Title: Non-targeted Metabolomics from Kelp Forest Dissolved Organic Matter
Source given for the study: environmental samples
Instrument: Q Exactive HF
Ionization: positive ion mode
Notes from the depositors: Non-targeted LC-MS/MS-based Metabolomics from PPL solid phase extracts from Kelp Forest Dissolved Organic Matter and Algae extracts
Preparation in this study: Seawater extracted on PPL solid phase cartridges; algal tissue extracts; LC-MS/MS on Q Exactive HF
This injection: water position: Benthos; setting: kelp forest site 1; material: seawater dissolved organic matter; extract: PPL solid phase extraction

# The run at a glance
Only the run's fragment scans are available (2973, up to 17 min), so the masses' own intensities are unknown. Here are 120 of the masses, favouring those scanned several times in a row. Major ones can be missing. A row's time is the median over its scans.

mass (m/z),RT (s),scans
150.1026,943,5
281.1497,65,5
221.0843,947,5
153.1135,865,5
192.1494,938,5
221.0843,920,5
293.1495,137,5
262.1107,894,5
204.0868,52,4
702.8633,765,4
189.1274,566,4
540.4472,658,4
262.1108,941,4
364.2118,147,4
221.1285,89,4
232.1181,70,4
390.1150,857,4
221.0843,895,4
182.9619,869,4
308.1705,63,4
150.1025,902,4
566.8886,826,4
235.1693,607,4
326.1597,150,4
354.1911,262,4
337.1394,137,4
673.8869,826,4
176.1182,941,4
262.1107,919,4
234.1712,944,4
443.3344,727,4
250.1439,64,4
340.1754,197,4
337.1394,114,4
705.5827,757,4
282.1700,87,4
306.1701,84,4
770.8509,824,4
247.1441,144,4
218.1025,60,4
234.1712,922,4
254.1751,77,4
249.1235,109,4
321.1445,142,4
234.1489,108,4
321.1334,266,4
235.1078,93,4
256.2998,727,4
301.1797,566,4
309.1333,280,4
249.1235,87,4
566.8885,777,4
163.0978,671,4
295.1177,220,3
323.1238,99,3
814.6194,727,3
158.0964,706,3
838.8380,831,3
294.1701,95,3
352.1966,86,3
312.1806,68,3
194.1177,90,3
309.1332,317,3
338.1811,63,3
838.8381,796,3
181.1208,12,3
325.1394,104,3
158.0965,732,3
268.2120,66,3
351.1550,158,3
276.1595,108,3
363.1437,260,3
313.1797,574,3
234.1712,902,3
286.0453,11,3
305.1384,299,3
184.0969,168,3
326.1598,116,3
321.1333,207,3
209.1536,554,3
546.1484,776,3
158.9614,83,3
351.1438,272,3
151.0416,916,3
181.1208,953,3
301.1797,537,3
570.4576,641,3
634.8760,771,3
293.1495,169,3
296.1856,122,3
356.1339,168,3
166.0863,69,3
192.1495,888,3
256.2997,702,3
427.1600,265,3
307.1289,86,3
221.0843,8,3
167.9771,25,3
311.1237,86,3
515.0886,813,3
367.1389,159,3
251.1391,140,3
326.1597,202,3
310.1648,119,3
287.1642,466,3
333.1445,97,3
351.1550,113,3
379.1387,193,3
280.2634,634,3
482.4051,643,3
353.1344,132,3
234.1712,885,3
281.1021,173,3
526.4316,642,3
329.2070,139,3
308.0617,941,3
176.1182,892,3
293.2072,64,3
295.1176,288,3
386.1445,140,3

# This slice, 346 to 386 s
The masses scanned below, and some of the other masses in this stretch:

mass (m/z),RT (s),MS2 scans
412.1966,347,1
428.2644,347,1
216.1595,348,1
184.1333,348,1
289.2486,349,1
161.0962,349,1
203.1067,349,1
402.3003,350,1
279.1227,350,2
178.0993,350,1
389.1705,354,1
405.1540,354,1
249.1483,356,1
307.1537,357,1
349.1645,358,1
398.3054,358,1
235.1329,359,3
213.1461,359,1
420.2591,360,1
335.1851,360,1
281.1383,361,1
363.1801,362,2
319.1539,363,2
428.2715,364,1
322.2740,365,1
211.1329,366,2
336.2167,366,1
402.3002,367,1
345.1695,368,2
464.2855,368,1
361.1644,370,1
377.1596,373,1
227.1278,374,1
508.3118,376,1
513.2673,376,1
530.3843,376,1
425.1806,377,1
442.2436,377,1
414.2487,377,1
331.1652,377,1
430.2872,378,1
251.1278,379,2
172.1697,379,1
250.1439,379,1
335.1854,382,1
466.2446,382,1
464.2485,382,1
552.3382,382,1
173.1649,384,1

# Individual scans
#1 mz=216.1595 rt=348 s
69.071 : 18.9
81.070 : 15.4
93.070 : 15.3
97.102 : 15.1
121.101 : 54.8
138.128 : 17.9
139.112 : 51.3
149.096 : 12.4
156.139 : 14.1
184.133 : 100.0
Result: C11H22NO3+; most likely C11H21NO3 as [M+H]+. No structure assigned. Likely class: Fatty Acyls.
Peaks: 69.071 C5H9+; 81.070 C6H9+; 93.070 C7H9+; 97.102 C7H13+; 121.101 C9H13+; 138.128 C9H16N+; 139.112 C9H15O+; 149.096 C10H13O+; 156.139 C9H18NO+; 184.133 C10H18NO2+

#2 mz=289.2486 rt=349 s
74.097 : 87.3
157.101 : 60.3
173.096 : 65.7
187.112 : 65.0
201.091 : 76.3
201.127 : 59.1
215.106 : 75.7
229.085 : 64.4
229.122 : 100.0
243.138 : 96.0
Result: By mass alone: 74.097 C4H12N+. Formula: undetermined. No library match.

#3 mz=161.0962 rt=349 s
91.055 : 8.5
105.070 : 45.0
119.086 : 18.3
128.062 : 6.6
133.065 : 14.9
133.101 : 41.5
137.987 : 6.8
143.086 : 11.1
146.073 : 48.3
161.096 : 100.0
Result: Ion formula C11H13O+; adduct and structure open.
Peaks: 91.055 C7H7+; 105.070 C8H9+; 119.086 C9H11+; 128.062 C10H8+•; 133.065 C9H9O+; 133.101 C10H13+; 143.086 C11H11+; 146.073 C10H10O+•; 161.096 precursor

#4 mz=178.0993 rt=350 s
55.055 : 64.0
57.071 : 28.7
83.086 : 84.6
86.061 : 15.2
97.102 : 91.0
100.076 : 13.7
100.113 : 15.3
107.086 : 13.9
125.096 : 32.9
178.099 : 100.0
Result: C8H17ClNO+; most likely C8H16ClNO as [M+H]+. No structure assigned.
Peaks: 55.055 C4H7+; 57.071 C4H9+; 83.086 C6H11+; 86.061 C4H8NO+; 97.102 C7H13+; 100.076 C5H10NO+; 100.113 C6H14N+; 178.099 precursor
Ranked candidates for C8H16ClNO [M+H]+: 8-chlorooctanamide, NC(=O)CCCCCCCCl 34%; 3-chlorooctanamide, CCCCCC(Cl)CC(N)=O 6%; something else 60%

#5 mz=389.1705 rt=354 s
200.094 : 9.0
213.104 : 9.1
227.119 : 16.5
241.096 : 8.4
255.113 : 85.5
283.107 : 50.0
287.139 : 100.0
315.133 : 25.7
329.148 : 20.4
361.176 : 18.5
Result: C20H25N2O6+; most likely C20H24N2O6 as [M+H]+. No structure assigned.
Peaks: 227.119 C14H15N2O+; 255.113 C15H15N2O2+; 287.139 C16H19N2O3+

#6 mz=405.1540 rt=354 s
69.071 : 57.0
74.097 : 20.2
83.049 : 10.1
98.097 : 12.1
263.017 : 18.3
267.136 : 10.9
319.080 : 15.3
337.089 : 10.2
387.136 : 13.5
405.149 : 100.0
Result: By mass alone: 98.097 C6H12N+, 83.049 C5H7O+, 74.097 C4H12N+, 69.071 C5H9+. Formula: undetermined. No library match.

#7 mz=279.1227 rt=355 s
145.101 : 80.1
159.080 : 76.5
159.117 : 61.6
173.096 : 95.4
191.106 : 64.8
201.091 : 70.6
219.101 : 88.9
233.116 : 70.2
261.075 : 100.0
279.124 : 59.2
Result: Ion formula C15H19O5+; adduct and structure open.
Peaks: 145.101 C11H13+; 159.080 C11H11O+; 159.117 C12H15+; 173.096 C12H13O+; 191.106 C12H15O2+; 201.091 C13H13O2+; 279.124 precursor

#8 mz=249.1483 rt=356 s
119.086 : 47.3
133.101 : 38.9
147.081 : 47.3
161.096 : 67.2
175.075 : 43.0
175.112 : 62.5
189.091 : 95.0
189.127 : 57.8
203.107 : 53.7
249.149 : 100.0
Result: C15H21O3+; most likely C15H20O3 as [M+H]+. No structure assigned.
Peaks: 119.086 C9H11+; 133.101 C10H13+; 147.081 C10H11O+; 161.096 C11H13O+; 175.075 C11H11O2+; 175.112 C12H15O+; 189.091 C12H13O2+; 189.127 C13H17O+; 203.107 C13H15O2+; 249.149 precursor

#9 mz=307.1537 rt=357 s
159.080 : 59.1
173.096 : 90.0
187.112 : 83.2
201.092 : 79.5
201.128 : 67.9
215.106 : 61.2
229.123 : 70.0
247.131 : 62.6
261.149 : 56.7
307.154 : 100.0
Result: C17H23O5+; most likely C17H22O5 as [M+H]+. No structure assigned.
Peaks: 159.080 C11H11O+; 173.096 C12H13O+; 187.112 C13H15O+; 201.092 C13H13O2+; 201.128 C14H17O+; 215.106 C14H15O2+; 229.123 C15H17O2+; 261.149 C16H21O3+; 307.154 precursor

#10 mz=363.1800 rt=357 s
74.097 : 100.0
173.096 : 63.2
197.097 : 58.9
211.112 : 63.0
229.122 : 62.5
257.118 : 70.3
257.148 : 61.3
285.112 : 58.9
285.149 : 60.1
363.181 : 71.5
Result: C20H27O6+; most likely C20H26O6 as [M+H]+. No structure assigned.
Peaks: 173.096 C12H13O+; 197.097 C14H13O+; 211.112 C15H15O+; 229.122 C15H17O2+; 257.118 C16H17O3+; 285.112 C17H17O4+; 285.149 C18H21O3+; 363.181 precursor

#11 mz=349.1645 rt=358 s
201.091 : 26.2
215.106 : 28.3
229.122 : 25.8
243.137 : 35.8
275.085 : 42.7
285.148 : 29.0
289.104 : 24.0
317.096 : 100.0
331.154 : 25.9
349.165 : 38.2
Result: C19H25O6+; most likely C19H24O6 as [M+H]+. No structure assigned.
Peaks: 201.091 C13H13O2+; 215.106 C14H15O2+; 229.122 C15H17O2+; 331.154 C19H23O5+; 349.165 precursor

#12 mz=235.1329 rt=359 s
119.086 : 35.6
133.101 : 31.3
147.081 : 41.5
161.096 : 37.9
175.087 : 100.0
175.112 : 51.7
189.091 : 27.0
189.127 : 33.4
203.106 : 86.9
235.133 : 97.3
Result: C14H19O3+; most likely C14H18O3 as [M+H]+. No structure assigned.
Peaks: 119.086 C9H11+; 133.101 C10H13+; 147.081 C10H11O+; 161.096 C11H13O+; 175.112 C12H15O+; 189.091 C12H13O2+; 189.127 C13H17O+; 203.106 C13H15O2+; 235.133 precursor

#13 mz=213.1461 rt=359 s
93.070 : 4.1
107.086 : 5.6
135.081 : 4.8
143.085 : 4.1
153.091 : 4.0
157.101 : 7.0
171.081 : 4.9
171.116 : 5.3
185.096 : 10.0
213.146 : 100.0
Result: Formula: undetermined. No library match.

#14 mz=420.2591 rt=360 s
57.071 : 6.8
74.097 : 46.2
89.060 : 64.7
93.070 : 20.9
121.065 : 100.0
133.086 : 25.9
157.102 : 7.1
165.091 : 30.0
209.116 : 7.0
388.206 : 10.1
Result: Ion formula C20H38NO8+; adduct and structure open. Likely class: Phenol ethers.
Peaks: 57.071 C4H9+; 89.060 C4H9O2+; 93.070 C7H9+; 121.065 C8H9O+; 133.086 C6H13O3+; 157.102 C12H13+; 165.091 C10H13O2+

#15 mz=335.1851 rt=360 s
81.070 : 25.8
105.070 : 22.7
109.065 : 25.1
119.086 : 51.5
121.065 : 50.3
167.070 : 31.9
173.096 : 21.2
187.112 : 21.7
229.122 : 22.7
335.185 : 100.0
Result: Ion formula C19H27O5+; adduct and structure open.
Peaks: 81.070 C6H9+; 105.070 C8H9+; 109.065 C7H9O+; 119.086 C9H11+; 121.065 C8H9O+; 167.070 C9H11O3+; 173.096 C12H13O+; 187.112 C13H15O+; 229.122 C15H17O2+; 335.185 precursor

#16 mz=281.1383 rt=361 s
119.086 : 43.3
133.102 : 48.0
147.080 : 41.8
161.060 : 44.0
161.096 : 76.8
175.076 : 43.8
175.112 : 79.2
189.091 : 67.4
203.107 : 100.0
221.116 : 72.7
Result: C15H21O5+; most likely C15H20O5 as [M+H]+. No structure assigned.
Peaks: 119.086 C9H11+; 133.102 C10H13+; 147.080 C10H11O+; 161.060 C10H9O2+; 161.096 C11H13O+; 175.076 C11H11O2+; 175.112 C12H15O+; 189.091 C12H13O2+; 203.107 C13H15O2+

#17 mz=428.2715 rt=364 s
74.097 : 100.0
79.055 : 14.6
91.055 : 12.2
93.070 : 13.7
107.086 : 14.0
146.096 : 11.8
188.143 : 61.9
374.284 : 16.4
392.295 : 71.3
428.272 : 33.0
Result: By mass alone: 146.096 C10H12N+, 107.086 C8H11+, 93.070 C7H9+, 91.055 C7H7+, 79.055 C6H7+, 74.097 C4H12N+. Formula: undetermined. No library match.

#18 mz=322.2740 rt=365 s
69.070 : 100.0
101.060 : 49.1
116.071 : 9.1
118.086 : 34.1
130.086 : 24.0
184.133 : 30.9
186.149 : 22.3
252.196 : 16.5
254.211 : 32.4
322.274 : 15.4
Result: C20H36NO2+; most likely C20H35NO2 as [M+H]+. No structure assigned.
Peaks: 69.070 C5H9+; 101.060 C5H9O2+; 116.071 C5H10NO2+; 118.086 C5H12NO2+; 130.086 C6H12NO2+; 184.133 C10H18NO2+; 186.149 C10H20NO2+; 252.196 C15H26NO2+; 254.211 C15H28NO2+; 322.274 precursor

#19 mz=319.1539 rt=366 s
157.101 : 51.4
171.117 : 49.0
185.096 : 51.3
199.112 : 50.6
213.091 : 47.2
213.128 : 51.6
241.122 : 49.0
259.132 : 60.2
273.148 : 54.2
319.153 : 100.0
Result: Ion formula C18H23O5+; adduct and structure open.
Peaks: 157.101 C12H13+; 171.117 C13H15+; 185.096 C13H13O+; 199.112 C14H15O+; 213.091 C14H13O2+; 213.128 C15H17O+; 319.153 precursor

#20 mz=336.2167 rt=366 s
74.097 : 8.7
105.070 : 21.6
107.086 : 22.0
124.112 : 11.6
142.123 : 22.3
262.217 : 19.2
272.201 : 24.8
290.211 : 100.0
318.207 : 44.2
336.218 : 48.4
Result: Ion formula C19H30NO4+; adduct and structure open.
Peaks: 74.097 C4H12N+; 105.070 C8H9+; 107.086 C8H11+; 124.112 C8H14N+; 142.123 C8H16NO+; 262.217 C17H28NO+; 272.201 C18H26NO+; 290.211 C18H28NO2+; 318.207 C19H28NO3+; 336.218 precursor

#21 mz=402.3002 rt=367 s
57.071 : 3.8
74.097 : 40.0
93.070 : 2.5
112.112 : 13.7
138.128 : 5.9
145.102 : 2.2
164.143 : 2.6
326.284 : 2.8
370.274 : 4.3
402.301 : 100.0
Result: Ion formula C25H40NO3+; adduct and structure open.
Peaks: 57.071 C4H9+; 74.097 C4H12N+; 93.070 C7H9+; 112.112 C7H14N+; 138.128 C9H16N+; 145.102 C11H13+; 164.143 C11H18N+; 370.274 C24H36NO2+; 402.301 precursor

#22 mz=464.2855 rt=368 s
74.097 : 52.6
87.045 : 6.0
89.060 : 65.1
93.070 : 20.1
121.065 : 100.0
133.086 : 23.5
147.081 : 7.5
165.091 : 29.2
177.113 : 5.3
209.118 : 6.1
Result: Ion formula C22H42NO9+; adduct and structure open. Likely class: Phenol ethers.
Peaks: 87.045 C4H7O2+; 89.060 C4H9O2+; 93.070 C7H9+; 121.065 C8H9O+; 133.086 C6H13O3+; 147.081 C10H11O+; 165.091 C10H13O2+; 177.113 C8H17O4+; 209.118 C12H17O3+

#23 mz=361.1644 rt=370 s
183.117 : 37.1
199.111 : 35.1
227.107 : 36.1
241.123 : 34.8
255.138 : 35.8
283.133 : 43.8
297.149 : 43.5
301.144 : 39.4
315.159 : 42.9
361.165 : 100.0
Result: C20H25O6+; most likely C20H24O6 as [M+H]+. No structure assigned.
Peaks: 183.117 C14H15+; 199.111 C14H15O+; 227.107 C15H15O2+; 241.123 C16H17O2+; 255.138 C17H19O2+; 283.133 C18H19O3+; 297.149 C19H21O3+; 301.144 C18H21O4+; 315.159 C19H23O4+; 361.165 precursor

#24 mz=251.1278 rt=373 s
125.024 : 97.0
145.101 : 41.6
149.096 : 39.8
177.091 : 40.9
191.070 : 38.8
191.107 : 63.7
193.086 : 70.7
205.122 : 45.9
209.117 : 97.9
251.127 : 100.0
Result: Ion formula C14H19O4+; adduct and structure open.
Peaks: 125.024 C6H5O3+; 145.101 C11H13+; 149.096 C10H13O+; 177.091 C11H13O2+; 191.070 C11H11O3+; 191.107 C12H15O2+; 193.086 C11H13O3+; 205.122 C13H17O2+; 251.127 precursor

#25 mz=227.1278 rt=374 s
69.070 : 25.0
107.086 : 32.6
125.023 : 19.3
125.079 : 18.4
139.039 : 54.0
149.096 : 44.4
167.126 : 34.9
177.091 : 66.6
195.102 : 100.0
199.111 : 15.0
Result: C12H19O4+; most likely C12H18O4 as [M+H]+. No structure assigned.
Peaks: 69.070 C5H9+; 107.086 C8H11+; 125.023 C6H5O3+; 139.039 C7H7O3+; 149.096 C10H13O+; 177.091 C11H13O2+; 195.102 C11H15O3+

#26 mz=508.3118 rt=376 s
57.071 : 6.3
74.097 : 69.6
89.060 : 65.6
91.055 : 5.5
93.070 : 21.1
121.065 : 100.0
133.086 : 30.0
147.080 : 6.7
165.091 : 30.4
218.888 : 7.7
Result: Ion formula C24H46NO10+; adduct and structure open. Likely class: Phenol ethers.
Peaks: 57.071 C4H9+; 89.060 C4H9O2+; 91.055 C7H7+; 93.070 C7H9+; 121.065 C8H9O+; 133.086 C6H13O3+; 147.080 C10H11O+; 165.091 C10H13O2+

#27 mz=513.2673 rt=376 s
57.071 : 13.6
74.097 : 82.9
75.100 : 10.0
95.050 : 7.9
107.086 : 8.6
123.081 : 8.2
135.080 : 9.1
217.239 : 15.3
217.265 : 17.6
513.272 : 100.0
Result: By mass alone: 123.081 C8H11O+, 107.086 C8H11+, 95.050 C6H7O+, 74.097 C4H12N+. Formula: undetermined. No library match.

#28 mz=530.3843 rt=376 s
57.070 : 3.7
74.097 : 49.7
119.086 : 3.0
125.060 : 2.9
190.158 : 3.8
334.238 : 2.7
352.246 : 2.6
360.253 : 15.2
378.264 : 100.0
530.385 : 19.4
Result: Ion formula probably C32H52NO5+.
Peaks: 74.097 C4H12N+; 378.264 C22H36NO4+; 530.385 precursor

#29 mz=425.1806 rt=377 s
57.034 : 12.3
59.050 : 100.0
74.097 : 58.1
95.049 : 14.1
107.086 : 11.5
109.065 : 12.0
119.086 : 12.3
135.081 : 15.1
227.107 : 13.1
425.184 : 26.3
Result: C21H29O9+; most likely C21H28O9 as [M+H]+. No structure assigned.
Peaks: 57.034 C3H5O+; 59.050 C3H7O+; 95.049 C6H7O+; 107.086 C8H11+; 109.065 C7H9O+; 119.086 C9H11+; 135.081 C9H11O+; 227.107 C15H15O2+; 425.184 precursor

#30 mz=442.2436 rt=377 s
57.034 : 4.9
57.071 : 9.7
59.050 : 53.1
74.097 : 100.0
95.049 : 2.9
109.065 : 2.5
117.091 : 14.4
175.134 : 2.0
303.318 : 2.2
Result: Ion formula probably C22H36NO8+. A better scan would help confirm this.
Peaks: 57.034 C3H5O+; 57.071 C4H9+; 59.050 C3H7O+; 117.091 C6H13O2+

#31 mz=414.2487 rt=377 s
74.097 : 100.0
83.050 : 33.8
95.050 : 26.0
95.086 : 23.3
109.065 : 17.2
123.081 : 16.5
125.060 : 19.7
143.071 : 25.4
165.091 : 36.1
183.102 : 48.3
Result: Ion formula C21H36NO7+; adduct and structure open.
Peaks: 74.097 C4H12N+; 83.050 C5H7O+; 95.050 C6H7O+; 95.086 C7H11+; 109.065 C7H9O+; 123.081 C8H11O+; 125.060 C7H9O2+; 143.071 C7H11O3+; 165.091 C10H13O2+; 183.102 C10H15O3+

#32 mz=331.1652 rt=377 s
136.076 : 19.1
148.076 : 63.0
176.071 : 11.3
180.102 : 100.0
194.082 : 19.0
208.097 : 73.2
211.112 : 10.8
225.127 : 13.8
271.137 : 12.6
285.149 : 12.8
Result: Ion formula C18H23N2O4+; adduct and structure open.
Peaks: 136.076 C8H10NO+; 148.076 C9H10NO+; 176.071 C10H10NO2+; 180.102 C10H14NO2+; 194.082 C10H12NO3+; 208.097 C11H14NO3+; 211.112 C15H15O+; 225.127 C16H17O+

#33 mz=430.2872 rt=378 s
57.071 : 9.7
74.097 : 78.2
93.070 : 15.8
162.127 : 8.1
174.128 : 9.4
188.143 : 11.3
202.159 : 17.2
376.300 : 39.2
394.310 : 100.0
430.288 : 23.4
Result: By mass alone: 174.128 C12H16N+, 93.070 C7H9+, 74.097 C4H12N+. Tentative formulas, best first: C27H41ClNO+, score 0.26. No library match.

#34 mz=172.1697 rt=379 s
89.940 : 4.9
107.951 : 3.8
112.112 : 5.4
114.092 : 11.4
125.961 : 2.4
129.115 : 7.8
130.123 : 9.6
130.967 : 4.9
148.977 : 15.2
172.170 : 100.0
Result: Ion formula C10H22NO+; adduct and structure open.
Peaks: 112.112 C7H14N+; 114.092 C6H12NO+; 130.123 C7H16NO+; 172.170 precursor

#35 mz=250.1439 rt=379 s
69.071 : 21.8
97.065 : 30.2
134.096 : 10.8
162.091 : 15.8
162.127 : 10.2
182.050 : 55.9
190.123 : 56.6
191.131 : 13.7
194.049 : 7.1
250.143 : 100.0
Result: Ion formula C14H20NO3+; adduct and structure open.
Peaks: 69.071 C5H9+; 97.065 C6H9O+; 134.096 C9H12N+; 162.091 C10H12NO+; 162.127 C11H16N+; 190.123 C12H16NO+; 191.131 C12H17NO+•; 250.143 precursor

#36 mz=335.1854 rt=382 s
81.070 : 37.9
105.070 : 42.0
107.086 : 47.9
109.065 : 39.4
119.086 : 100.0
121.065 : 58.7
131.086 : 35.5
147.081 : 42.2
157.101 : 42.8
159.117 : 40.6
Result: Ion formula C19H27O5+; adduct and structure open.
Peaks: 81.070 C6H9+; 105.070 C8H9+; 107.086 C8H11+; 109.065 C7H9O+; 119.086 C9H11+; 121.065 C8H9O+; 131.086 C10H11+; 147.081 C10H11O+; 157.101 C12H13+; 159.117 C12H15+

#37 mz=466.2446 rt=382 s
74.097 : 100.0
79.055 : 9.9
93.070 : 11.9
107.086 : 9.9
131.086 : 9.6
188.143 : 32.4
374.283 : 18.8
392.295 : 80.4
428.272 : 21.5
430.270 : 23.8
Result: Losses from the precursor: HCl to 430.270. By mass alone: 131.086 C10H11+, 107.086 C8H11+, 93.070 C7H9+, 79.055 C6H7+, 74.097 C4H12N+. Formula: undetermined. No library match.

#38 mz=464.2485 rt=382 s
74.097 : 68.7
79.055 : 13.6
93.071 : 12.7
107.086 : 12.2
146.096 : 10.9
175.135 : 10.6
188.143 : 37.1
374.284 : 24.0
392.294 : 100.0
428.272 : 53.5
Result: Ion formula probably C21H38NO10+. This spectrum alone may not be enough to confirm it. Some main peaks are unassigned, so the spectrum may be mixed.

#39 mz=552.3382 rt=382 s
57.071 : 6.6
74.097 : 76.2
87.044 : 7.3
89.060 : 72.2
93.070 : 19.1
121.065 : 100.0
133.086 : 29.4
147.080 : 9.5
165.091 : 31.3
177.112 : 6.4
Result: Ion formula C26H50NO11+; adduct and structure open. Likely class: Phenol ethers.
Peaks: 57.071 C4H9+; 87.044 C4H7O2+; 89.060 C4H9O2+; 93.070 C7H9+; 121.065 C8H9O+; 133.086 C6H13O3+; 147.080 C10H11O+; 165.091 C10H13O2+; 177.112 C8H17O4+

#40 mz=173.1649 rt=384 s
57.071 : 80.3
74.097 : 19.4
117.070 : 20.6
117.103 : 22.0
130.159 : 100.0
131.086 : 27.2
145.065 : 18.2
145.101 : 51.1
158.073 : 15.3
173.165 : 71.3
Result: C9H21N2O+; most likely C9H20N2O as [M+H]+. No structure assigned. Likely class: Organic carbonic acids and derivatives.
Peaks: 57.071 C4H9+; 74.097 C4H12N+; 117.103 C5H13N2O+; 130.159 C8H20N+; 173.165 precursor
Ranked candidates for C9H20N2O [M+H]+: 1,1-dibutylurea, CCCCN(CCCC)C(N)=O 10%; something else 90%

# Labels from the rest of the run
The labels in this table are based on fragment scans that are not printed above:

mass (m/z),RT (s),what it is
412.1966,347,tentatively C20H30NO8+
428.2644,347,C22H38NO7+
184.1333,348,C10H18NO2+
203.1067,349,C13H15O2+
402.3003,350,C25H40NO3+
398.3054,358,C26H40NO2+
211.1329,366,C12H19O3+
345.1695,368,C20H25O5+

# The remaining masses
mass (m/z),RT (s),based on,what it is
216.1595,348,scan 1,probably C11H21NO3 [M+H]+
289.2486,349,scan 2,unknown
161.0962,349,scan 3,C11H13O+
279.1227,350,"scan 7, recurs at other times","C15H19O5+ (perhaps background, or a peak's tail)"
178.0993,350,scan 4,probably C8H16ClNO [M+H]+
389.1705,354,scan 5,probably C20H24N2O6 [M+H]+
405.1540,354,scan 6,unknown
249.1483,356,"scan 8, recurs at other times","probably C15H20O3 [M+H]+ (perhaps background, or a peak's tail)"
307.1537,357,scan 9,probably C17H22O5 [M+H]+
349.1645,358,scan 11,probably C19H24O6 [M+H]+
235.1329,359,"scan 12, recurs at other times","probably C14H18O3 [M+H]+ (perhaps background, or a peak's tail)"
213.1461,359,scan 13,unknown
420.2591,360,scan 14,"C20H38NO8+, in a PEG-type series, so probably a contaminant"
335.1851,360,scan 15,C19H27O5+
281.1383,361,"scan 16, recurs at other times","probably C15H20O5 [M+H]+ (perhaps background, or a peak's tail)"
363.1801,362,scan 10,probably C20H26O6 [M+H]+
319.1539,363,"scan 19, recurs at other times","C18H23O5+ (perhaps background, or a peak's tail)"
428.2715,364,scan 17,unknown
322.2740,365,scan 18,probably C20H35NO2 [M+H]+
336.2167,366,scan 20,C19H30NO4+
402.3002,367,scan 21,C25H40NO3+
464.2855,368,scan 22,"C22H42NO9+, in a PEG-type series, so probably a contaminant"
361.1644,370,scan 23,probably C20H24O6 [M+H]+
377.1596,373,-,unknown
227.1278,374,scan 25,probably C12H18O4 [M+H]+
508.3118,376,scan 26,"C24H46NO10+, in a PEG-type series, so probably a contaminant"
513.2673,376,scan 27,unknown
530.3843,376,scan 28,tentatively C32H52NO5+
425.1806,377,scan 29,probably C21H28O9 [M+H]+
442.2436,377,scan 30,tentatively C22H36NO8+
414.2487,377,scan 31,C21H36NO7+
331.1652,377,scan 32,C18H23N2O4+
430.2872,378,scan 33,unknown
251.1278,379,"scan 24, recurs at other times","C14H19O4+ (perhaps background, or a peak's tail)"
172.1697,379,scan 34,C10H22NO+
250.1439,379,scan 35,C14H20NO3+
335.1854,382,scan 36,C19H27O5+
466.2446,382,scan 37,unknown
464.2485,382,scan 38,tentatively C21H38NO10+ (the spectrum may be mixed)
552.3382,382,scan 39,"C26H50NO11+, in a PEG-type series, so probably a contaminant"
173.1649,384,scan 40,probably C9H20N2O [M+H]+